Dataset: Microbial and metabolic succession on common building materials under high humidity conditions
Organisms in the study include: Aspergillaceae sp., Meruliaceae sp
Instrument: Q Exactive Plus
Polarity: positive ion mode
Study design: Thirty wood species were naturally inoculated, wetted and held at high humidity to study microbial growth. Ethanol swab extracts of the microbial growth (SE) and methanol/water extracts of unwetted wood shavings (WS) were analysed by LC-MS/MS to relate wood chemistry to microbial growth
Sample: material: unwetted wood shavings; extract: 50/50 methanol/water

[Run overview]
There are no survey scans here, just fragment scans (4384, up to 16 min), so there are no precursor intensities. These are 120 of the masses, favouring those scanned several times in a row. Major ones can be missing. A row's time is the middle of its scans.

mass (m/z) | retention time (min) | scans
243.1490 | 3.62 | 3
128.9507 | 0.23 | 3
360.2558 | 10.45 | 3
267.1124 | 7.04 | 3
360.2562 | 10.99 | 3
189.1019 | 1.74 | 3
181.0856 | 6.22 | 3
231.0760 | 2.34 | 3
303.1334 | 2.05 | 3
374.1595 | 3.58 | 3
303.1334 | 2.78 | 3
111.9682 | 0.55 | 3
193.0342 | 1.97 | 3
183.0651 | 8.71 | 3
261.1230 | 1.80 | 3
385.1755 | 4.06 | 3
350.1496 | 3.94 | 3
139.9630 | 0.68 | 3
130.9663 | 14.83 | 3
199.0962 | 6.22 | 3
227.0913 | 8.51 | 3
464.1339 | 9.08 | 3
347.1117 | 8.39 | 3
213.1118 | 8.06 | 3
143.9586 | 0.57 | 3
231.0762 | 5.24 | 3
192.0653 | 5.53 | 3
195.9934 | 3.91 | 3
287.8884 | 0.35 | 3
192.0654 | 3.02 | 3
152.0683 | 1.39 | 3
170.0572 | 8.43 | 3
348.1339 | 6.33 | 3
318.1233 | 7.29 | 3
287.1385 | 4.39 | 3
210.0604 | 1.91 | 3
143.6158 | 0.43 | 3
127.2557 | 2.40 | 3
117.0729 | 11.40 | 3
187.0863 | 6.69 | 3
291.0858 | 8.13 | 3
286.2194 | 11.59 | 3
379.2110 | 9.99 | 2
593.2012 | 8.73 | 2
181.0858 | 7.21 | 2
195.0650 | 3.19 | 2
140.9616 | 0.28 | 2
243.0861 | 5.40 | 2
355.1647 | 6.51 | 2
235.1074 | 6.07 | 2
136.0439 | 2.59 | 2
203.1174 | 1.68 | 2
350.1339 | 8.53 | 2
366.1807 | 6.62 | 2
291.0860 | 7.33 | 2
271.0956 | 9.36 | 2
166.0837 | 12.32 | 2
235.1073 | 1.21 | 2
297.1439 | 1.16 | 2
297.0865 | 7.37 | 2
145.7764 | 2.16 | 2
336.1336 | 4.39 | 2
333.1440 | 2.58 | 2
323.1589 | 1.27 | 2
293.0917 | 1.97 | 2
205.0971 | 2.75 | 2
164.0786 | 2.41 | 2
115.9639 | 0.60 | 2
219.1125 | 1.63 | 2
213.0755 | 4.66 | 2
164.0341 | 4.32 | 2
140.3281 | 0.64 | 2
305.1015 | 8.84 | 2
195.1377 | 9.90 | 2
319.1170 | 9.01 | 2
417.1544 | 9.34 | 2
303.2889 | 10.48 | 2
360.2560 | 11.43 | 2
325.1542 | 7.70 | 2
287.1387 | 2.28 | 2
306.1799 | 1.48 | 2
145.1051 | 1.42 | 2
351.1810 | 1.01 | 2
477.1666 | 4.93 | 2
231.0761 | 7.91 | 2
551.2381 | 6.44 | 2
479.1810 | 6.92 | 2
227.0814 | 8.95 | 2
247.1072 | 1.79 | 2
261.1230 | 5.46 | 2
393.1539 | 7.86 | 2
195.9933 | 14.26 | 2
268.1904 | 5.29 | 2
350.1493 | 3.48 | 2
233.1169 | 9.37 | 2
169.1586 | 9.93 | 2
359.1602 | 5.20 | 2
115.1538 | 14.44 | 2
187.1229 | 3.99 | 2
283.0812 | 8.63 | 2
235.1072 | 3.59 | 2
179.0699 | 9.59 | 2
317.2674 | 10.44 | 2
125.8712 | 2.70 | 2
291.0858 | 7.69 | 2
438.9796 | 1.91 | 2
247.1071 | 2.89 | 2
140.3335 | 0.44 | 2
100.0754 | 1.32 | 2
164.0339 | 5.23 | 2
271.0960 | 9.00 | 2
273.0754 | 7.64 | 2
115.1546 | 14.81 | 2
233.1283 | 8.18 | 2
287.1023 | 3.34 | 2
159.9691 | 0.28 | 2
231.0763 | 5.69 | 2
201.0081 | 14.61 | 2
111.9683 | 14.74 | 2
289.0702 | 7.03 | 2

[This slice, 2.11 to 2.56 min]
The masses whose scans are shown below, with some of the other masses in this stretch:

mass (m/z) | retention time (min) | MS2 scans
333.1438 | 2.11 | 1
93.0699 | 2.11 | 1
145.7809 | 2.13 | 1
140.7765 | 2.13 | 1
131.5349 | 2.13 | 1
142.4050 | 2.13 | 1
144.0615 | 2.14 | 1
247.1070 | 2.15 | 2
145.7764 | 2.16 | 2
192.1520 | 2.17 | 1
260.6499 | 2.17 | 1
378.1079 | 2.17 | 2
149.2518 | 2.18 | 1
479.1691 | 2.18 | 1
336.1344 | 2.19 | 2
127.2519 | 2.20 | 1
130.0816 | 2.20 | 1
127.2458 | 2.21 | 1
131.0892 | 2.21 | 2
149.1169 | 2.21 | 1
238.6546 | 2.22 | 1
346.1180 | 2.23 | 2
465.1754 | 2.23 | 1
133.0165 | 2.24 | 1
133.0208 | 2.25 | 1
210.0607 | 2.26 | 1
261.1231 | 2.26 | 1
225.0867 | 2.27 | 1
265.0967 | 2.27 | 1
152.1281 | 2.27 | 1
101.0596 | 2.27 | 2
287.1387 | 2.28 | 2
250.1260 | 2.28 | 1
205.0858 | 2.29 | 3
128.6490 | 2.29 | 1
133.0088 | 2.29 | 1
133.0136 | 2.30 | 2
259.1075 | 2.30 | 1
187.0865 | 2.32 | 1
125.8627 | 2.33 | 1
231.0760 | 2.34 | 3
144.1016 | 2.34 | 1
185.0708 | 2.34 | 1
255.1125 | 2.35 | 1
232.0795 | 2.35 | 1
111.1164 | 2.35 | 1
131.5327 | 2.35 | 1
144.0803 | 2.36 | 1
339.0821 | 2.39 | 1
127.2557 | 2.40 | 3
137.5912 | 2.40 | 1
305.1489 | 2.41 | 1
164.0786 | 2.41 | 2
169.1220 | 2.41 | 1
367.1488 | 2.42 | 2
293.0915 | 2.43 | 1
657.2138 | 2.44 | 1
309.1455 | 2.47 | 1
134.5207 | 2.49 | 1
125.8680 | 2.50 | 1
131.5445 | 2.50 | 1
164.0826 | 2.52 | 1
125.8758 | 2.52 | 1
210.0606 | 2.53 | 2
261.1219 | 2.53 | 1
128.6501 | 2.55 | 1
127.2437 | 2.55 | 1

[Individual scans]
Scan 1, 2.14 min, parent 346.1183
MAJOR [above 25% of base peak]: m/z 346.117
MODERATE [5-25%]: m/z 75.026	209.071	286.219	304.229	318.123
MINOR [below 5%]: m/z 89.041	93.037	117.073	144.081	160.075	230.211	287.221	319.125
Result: Precursor loses CO to 318.123. Low-mass fragments fit 144.081 C10H10N+.

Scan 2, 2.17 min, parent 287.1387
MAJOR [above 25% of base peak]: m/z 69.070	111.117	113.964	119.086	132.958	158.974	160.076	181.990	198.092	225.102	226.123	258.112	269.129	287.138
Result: Likely formula C16H18N2O3 ([M+H]+, ion C16H19N2O3+).
Peaks:
  m/z 287.138 C16H19N2O3+ (precursor)
  m/z 269.129 C16H17N2O2+ (loss of H2O)
  m/z 258.112 C15H16NO3+ (loss of CH3N)
  m/z 226.123 C15H16NO+ (loss of CH3NO2)
  m/z 225.102 C14H13N2O+ (loss of C2H6O2)
  m/z 198.092 C13H12NO+ (loss of C3H7NO2)
  m/z 160.076 C10H10NO+
  m/z 119.086 C9H11+
  m/z 111.117 C8H15+
  m/z 69.070 C5H9+

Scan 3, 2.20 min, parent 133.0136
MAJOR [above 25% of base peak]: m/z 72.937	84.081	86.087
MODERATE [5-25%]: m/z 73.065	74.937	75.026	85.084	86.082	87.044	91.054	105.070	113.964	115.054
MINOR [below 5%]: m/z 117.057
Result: No confident match or formula.

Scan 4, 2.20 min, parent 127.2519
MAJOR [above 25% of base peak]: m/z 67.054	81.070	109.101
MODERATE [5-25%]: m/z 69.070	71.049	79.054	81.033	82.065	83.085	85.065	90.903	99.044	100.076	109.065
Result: Not annotated.

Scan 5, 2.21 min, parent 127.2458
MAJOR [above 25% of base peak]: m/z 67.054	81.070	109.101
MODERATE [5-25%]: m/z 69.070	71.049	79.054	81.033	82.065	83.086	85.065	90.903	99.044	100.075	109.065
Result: No confident match or formula.

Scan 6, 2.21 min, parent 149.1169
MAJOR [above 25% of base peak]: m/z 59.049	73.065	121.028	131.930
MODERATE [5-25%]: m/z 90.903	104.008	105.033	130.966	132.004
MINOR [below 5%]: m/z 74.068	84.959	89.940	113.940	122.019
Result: Likely formula C7H16O3 ([M+H]+, ion C7H17O3+). Likely class: Organooxygen compounds.
Peaks:
  m/z 73.065 C4H9O+ (loss of C3H8O2)
  m/z 59.049 C3H7O+ (loss of C4H10O2)

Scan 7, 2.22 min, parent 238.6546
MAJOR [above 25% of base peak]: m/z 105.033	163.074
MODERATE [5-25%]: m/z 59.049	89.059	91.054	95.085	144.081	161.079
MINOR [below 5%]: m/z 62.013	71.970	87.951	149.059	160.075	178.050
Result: Unknown.

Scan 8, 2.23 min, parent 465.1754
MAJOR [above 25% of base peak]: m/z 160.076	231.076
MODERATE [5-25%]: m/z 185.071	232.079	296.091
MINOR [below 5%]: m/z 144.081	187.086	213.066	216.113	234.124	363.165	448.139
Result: Ranked ion formulas (unconfirmed): C24H25N4O6+, score 0.44.

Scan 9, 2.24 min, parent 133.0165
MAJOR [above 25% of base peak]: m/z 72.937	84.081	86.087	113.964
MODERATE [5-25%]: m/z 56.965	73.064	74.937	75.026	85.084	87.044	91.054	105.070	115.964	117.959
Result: Unassigned.

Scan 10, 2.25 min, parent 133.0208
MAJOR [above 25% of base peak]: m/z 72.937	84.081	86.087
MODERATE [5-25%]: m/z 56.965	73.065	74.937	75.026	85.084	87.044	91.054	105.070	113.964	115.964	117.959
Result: Low-mass fragments fit 87.044 C4H7O2+.

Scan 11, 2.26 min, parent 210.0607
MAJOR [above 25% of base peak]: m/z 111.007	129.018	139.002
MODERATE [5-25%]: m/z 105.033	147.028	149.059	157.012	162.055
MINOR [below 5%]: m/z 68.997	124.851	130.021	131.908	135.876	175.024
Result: [M+NH4]+ of C6H8O7, probably Citric acid, O=C(O)CC(O)(CC(=O)O)C(=O)O. Likely class: Carboxylic acids and derivatives.
Peaks:
  m/z 157.012 C6H5O5+ (loss of 2 H2O + NH3)
  m/z 147.028 C5H7O5+ (loss of CH5NO2)
  m/z 129.018 C5H5O4+
  m/z 111.007 C5H3O3+
Candidates for C6H8O7 [M+NH4]+, with the chance of each:
  81% Citric acid, O=C(O)CC(O)(CC(=O)O)C(=O)O
  19% not listed

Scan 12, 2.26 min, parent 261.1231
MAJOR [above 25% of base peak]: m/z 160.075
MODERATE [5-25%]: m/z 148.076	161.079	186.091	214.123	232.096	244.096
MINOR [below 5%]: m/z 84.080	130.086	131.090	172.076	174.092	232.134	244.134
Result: The ion is C14H17N2O3+. Likely class: Indoles and derivatives.
Peaks:
  m/z 244.096 C14H14NO3+ (loss of NH3)
  m/z 232.096 C13H14NO3+ (loss of CH3N)
  m/z 186.091 C12H12NO+ (loss of C2H5NO2)
  m/z 160.075 C10H10NO+
  m/z 148.076 C9H10NO+
  m/z 130.086 C6H12NO2+

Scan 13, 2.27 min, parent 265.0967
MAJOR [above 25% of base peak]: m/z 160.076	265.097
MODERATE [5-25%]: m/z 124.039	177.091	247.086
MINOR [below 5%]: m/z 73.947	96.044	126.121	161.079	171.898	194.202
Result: Likely formula C16H12N2O2 ([M+H]+, ion C16H13N2O2+). Likely class: Quinolines and derivatives.
Peaks:
  m/z 265.097 C16H13N2O2+ (precursor)
  m/z 247.086 C16H11N2O+ (loss of H2O)
  m/z 160.076 C10H10NO+
  m/z 124.039 C6H6NO2+
  m/z 96.044 C5H6NO+
Candidates for C16H12N2O2 [M+H]+, with the chance of each:
  15% O=C(OCc1ccc2ccccc2n1)c1ccccn1 (in silico)
  5% O=C(OCc1ccc2ccccc2n1)c1cccnc1 (in silico)
  80% not listed

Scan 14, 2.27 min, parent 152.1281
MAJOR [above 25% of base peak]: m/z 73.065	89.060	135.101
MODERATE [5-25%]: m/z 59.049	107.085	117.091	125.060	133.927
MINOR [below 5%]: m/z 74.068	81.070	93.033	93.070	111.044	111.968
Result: [M+NH4]+ of C6H14O3; best candidate, uncertain: 2-(2-Ethoxyethoxy)ethanol, CCOCCOCCO. Likely class: Organooxygen compounds.
Peaks:
  m/z 135.101 C6H15O3+ (loss of NH3)
  m/z 117.091 C6H13O2+ (loss of H2O + NH3)
  m/z 89.060 C4H9O2+
  m/z 73.065 C4H9O+
  m/z 59.049 C3H7O+
Candidates for C6H14O3 [M+NH4]+, with the chance of each:
  54% 2-(2-Ethoxyethoxy)ethanol, CCOCCOCCO
  46% not listed

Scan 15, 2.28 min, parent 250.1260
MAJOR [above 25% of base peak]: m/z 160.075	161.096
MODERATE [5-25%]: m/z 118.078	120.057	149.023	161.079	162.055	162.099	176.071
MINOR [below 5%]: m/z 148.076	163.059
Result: Ranked ion formulas (unconfirmed): C14H20NOS+, score 0.49.

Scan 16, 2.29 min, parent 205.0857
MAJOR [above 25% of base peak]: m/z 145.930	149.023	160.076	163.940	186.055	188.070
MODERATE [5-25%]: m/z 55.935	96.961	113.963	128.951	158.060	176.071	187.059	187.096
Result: Ion formula probably C12H13O3+. Some main peaks are unassigned, so the spectrum may be mixed.

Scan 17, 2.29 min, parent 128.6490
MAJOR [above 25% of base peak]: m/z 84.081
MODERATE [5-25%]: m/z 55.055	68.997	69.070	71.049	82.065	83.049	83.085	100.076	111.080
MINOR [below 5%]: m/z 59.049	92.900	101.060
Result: Unknown.

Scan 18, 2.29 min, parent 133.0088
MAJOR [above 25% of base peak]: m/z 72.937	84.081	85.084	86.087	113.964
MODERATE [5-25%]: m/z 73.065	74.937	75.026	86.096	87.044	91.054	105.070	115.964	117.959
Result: Not annotated.

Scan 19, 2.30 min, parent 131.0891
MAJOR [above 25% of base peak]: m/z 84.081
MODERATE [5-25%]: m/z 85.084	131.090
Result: Likely formula C6H11NO2 ([M+H]+, ion C6H12NO2+). The selected precursor is its M+1 isotope peak.

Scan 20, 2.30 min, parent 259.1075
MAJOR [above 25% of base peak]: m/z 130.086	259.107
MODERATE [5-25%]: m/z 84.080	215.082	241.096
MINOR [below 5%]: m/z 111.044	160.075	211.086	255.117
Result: Ion formula probably C14H15N2O3+.

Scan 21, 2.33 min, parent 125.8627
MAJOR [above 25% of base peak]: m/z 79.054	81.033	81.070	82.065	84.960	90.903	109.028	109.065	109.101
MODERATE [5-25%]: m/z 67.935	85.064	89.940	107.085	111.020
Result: No annotation.

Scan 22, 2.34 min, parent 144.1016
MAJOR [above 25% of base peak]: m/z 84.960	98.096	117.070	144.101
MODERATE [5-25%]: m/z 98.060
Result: The ion is C7H14NO2+.
Peaks:
  m/z 144.101 C7H14NO2+ (precursor)
  m/z 98.096 C6H12N+ (loss of CH2O2)
  m/z 98.060 C5H8NO+ (loss of C2H6O)

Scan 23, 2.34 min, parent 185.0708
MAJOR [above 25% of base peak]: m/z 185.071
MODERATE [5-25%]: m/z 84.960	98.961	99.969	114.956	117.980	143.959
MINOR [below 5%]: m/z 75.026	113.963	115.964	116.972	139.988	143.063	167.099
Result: Unknown.

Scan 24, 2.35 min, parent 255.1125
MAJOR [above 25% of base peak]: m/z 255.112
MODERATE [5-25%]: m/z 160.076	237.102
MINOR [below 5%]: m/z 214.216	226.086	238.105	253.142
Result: Likely formula C15H14N2O2 ([M+H]+, ion C15H15N2O2+).
Peaks:
  m/z 255.112 C15H15N2O2+ (precursor)
  m/z 237.102 C15H13N2O+ (loss of H2O)
  m/z 226.086 C14H12NO2+ (loss of CH3N)
  m/z 160.076 C10H10NO+ (loss of C5H5NO)

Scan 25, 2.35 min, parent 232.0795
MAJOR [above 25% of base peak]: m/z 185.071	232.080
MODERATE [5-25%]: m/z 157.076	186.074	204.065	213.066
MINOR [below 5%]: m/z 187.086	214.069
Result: Likely formula C12H10N2O3 ([M+H]+, ion C12H11N2O3+). The selected precursor is its M+1 isotope peak.

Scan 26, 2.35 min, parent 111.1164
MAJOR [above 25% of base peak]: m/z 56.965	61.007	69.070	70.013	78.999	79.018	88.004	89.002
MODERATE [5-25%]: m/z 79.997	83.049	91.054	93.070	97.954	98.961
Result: Ion formula probably C8H15+. A better scan would help confirm this. Some main peaks are unassigned, so the spectrum may be mixed.

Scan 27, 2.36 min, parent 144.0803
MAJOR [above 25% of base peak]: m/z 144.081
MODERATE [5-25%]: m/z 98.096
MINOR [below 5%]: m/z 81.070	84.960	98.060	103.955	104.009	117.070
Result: Ion formula probably C10H10N+. Possibly formed in the source.

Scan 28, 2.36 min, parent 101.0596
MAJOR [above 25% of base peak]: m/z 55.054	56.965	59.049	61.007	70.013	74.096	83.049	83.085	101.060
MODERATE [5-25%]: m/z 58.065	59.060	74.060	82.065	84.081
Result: Precursor loses H2O to 83.049, C2H2O to 59.049, CH2O2 to 55.054. Low-mass fragments fit 83.049 C5H7O+, 59.060 C2H7N2+, 59.049 C3H7O+, 55.054 C4H7+.

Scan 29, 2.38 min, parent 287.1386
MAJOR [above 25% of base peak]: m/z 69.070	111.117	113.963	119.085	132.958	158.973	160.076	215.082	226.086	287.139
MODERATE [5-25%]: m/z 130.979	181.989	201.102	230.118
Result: Likely formula C16H18N2O3 ([M+H]+, ion C16H19N2O3+).
Peaks:
  m/z 287.139 C16H19N2O3+ (precursor)
  m/z 230.118 C14H16NO2+ (loss of C2H3NO)
  m/z 226.086 C14H12NO2+ (loss of C2H7NO)
  m/z 215.082 C12H11N2O2+ (loss of C4H8O)
  m/z 201.102 C12H13N2O+ (loss of C4H6O2)
  m/z 160.076 C10H10NO+
  m/z 119.085 C9H11+
  m/z 111.117 C8H15+
  m/z 69.070 C5H9+

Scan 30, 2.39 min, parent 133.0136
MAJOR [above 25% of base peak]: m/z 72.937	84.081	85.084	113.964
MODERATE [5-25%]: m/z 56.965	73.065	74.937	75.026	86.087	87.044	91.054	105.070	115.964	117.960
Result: Not annotated.

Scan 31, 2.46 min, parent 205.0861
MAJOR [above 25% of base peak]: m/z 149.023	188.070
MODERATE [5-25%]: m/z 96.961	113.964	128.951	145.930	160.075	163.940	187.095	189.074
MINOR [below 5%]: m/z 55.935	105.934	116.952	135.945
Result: Ion formula probably C12H13O3+. Some main peaks are unassigned, so the spectrum may be mixed.

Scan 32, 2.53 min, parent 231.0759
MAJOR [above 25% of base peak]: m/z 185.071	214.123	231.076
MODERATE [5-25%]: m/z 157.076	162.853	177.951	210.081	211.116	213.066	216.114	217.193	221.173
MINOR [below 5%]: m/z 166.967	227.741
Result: Likely formula C12H10N2O3 ([M+H]+, ion C12H11N2O3+).
Peaks:
  m/z 231.076 C12H11N2O3+ (precursor)
  m/z 213.066 C12H9N2O2+ (loss of H2O)
  m/z 185.071 C11H9N2O+ (loss of CH2O2)
  m/z 157.076 C10H9N2+ (loss of C2H2O3)

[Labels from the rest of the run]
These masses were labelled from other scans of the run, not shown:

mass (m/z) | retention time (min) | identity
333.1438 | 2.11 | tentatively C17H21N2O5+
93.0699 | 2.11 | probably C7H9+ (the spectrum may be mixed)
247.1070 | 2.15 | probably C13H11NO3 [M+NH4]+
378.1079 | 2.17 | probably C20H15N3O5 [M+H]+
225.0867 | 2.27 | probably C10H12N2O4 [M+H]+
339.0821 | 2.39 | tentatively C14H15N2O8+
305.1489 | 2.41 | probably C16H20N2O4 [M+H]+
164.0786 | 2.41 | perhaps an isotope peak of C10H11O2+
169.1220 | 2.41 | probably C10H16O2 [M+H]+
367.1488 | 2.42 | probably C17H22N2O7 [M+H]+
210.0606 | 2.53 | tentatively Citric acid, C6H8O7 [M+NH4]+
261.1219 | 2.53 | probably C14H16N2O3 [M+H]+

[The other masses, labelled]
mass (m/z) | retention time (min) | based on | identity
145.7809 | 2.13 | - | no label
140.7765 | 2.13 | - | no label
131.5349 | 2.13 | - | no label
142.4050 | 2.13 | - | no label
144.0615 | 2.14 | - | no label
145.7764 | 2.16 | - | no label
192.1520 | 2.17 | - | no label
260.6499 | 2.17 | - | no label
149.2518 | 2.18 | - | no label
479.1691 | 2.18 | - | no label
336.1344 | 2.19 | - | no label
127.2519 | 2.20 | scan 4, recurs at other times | no label (perhaps background, or a peak's tail)
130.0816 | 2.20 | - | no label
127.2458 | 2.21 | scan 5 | no label
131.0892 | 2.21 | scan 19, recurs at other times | perhaps an isotope peak of C6H12NO2+ (perhaps background, or a peak's tail)
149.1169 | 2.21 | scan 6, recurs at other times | probably C7H16O3 [M+H]+ (perhaps background, or a peak's tail)
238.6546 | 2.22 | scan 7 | no label
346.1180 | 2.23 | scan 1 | no label
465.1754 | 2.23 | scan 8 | no label
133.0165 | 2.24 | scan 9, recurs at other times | no label (perhaps background, or a peak's tail)
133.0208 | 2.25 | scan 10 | no label
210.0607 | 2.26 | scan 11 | likely Citric acid, C6H8O7 [M+NH4]+
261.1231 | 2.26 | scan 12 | C14H17N2O3+
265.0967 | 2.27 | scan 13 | probably C16H12N2O2 [M+H]+
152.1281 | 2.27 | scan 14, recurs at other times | tentatively 2-(2-Ethoxyethoxy)ethanol, C6H14O3 [M+NH4]+, usually a lab contaminant (perhaps background, or a peak's tail)
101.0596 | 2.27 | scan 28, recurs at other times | no label (perhaps background, or a peak's tail)
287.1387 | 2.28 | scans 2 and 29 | probably C16H18N2O3 [M+H]+
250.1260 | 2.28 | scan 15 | no label
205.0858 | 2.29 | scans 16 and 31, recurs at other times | tentatively C12H13O3+ (the spectrum may be mixed) (perhaps background, or a peak's tail)
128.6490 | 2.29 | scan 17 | no label
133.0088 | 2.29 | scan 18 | no label
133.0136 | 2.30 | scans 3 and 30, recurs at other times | no label (perhaps background, or a peak's tail)
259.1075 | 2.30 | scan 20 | tentatively C14H15N2O3+
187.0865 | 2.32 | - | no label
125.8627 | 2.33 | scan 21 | no label
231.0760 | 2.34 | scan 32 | probably C12H10N2O3 [M+H]+
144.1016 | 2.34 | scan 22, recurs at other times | C7H14NO2+ (perhaps background, or a peak's tail)
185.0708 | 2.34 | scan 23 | no label
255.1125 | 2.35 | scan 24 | probably C15H14N2O2 [M+H]+
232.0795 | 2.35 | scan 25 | perhaps an isotope peak of C12H11N2O3+
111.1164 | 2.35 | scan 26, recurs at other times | tentatively C8H15+ (the spectrum may be mixed) (perhaps background, or a peak's tail)
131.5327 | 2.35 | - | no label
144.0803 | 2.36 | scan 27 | tentatively C10H10N+
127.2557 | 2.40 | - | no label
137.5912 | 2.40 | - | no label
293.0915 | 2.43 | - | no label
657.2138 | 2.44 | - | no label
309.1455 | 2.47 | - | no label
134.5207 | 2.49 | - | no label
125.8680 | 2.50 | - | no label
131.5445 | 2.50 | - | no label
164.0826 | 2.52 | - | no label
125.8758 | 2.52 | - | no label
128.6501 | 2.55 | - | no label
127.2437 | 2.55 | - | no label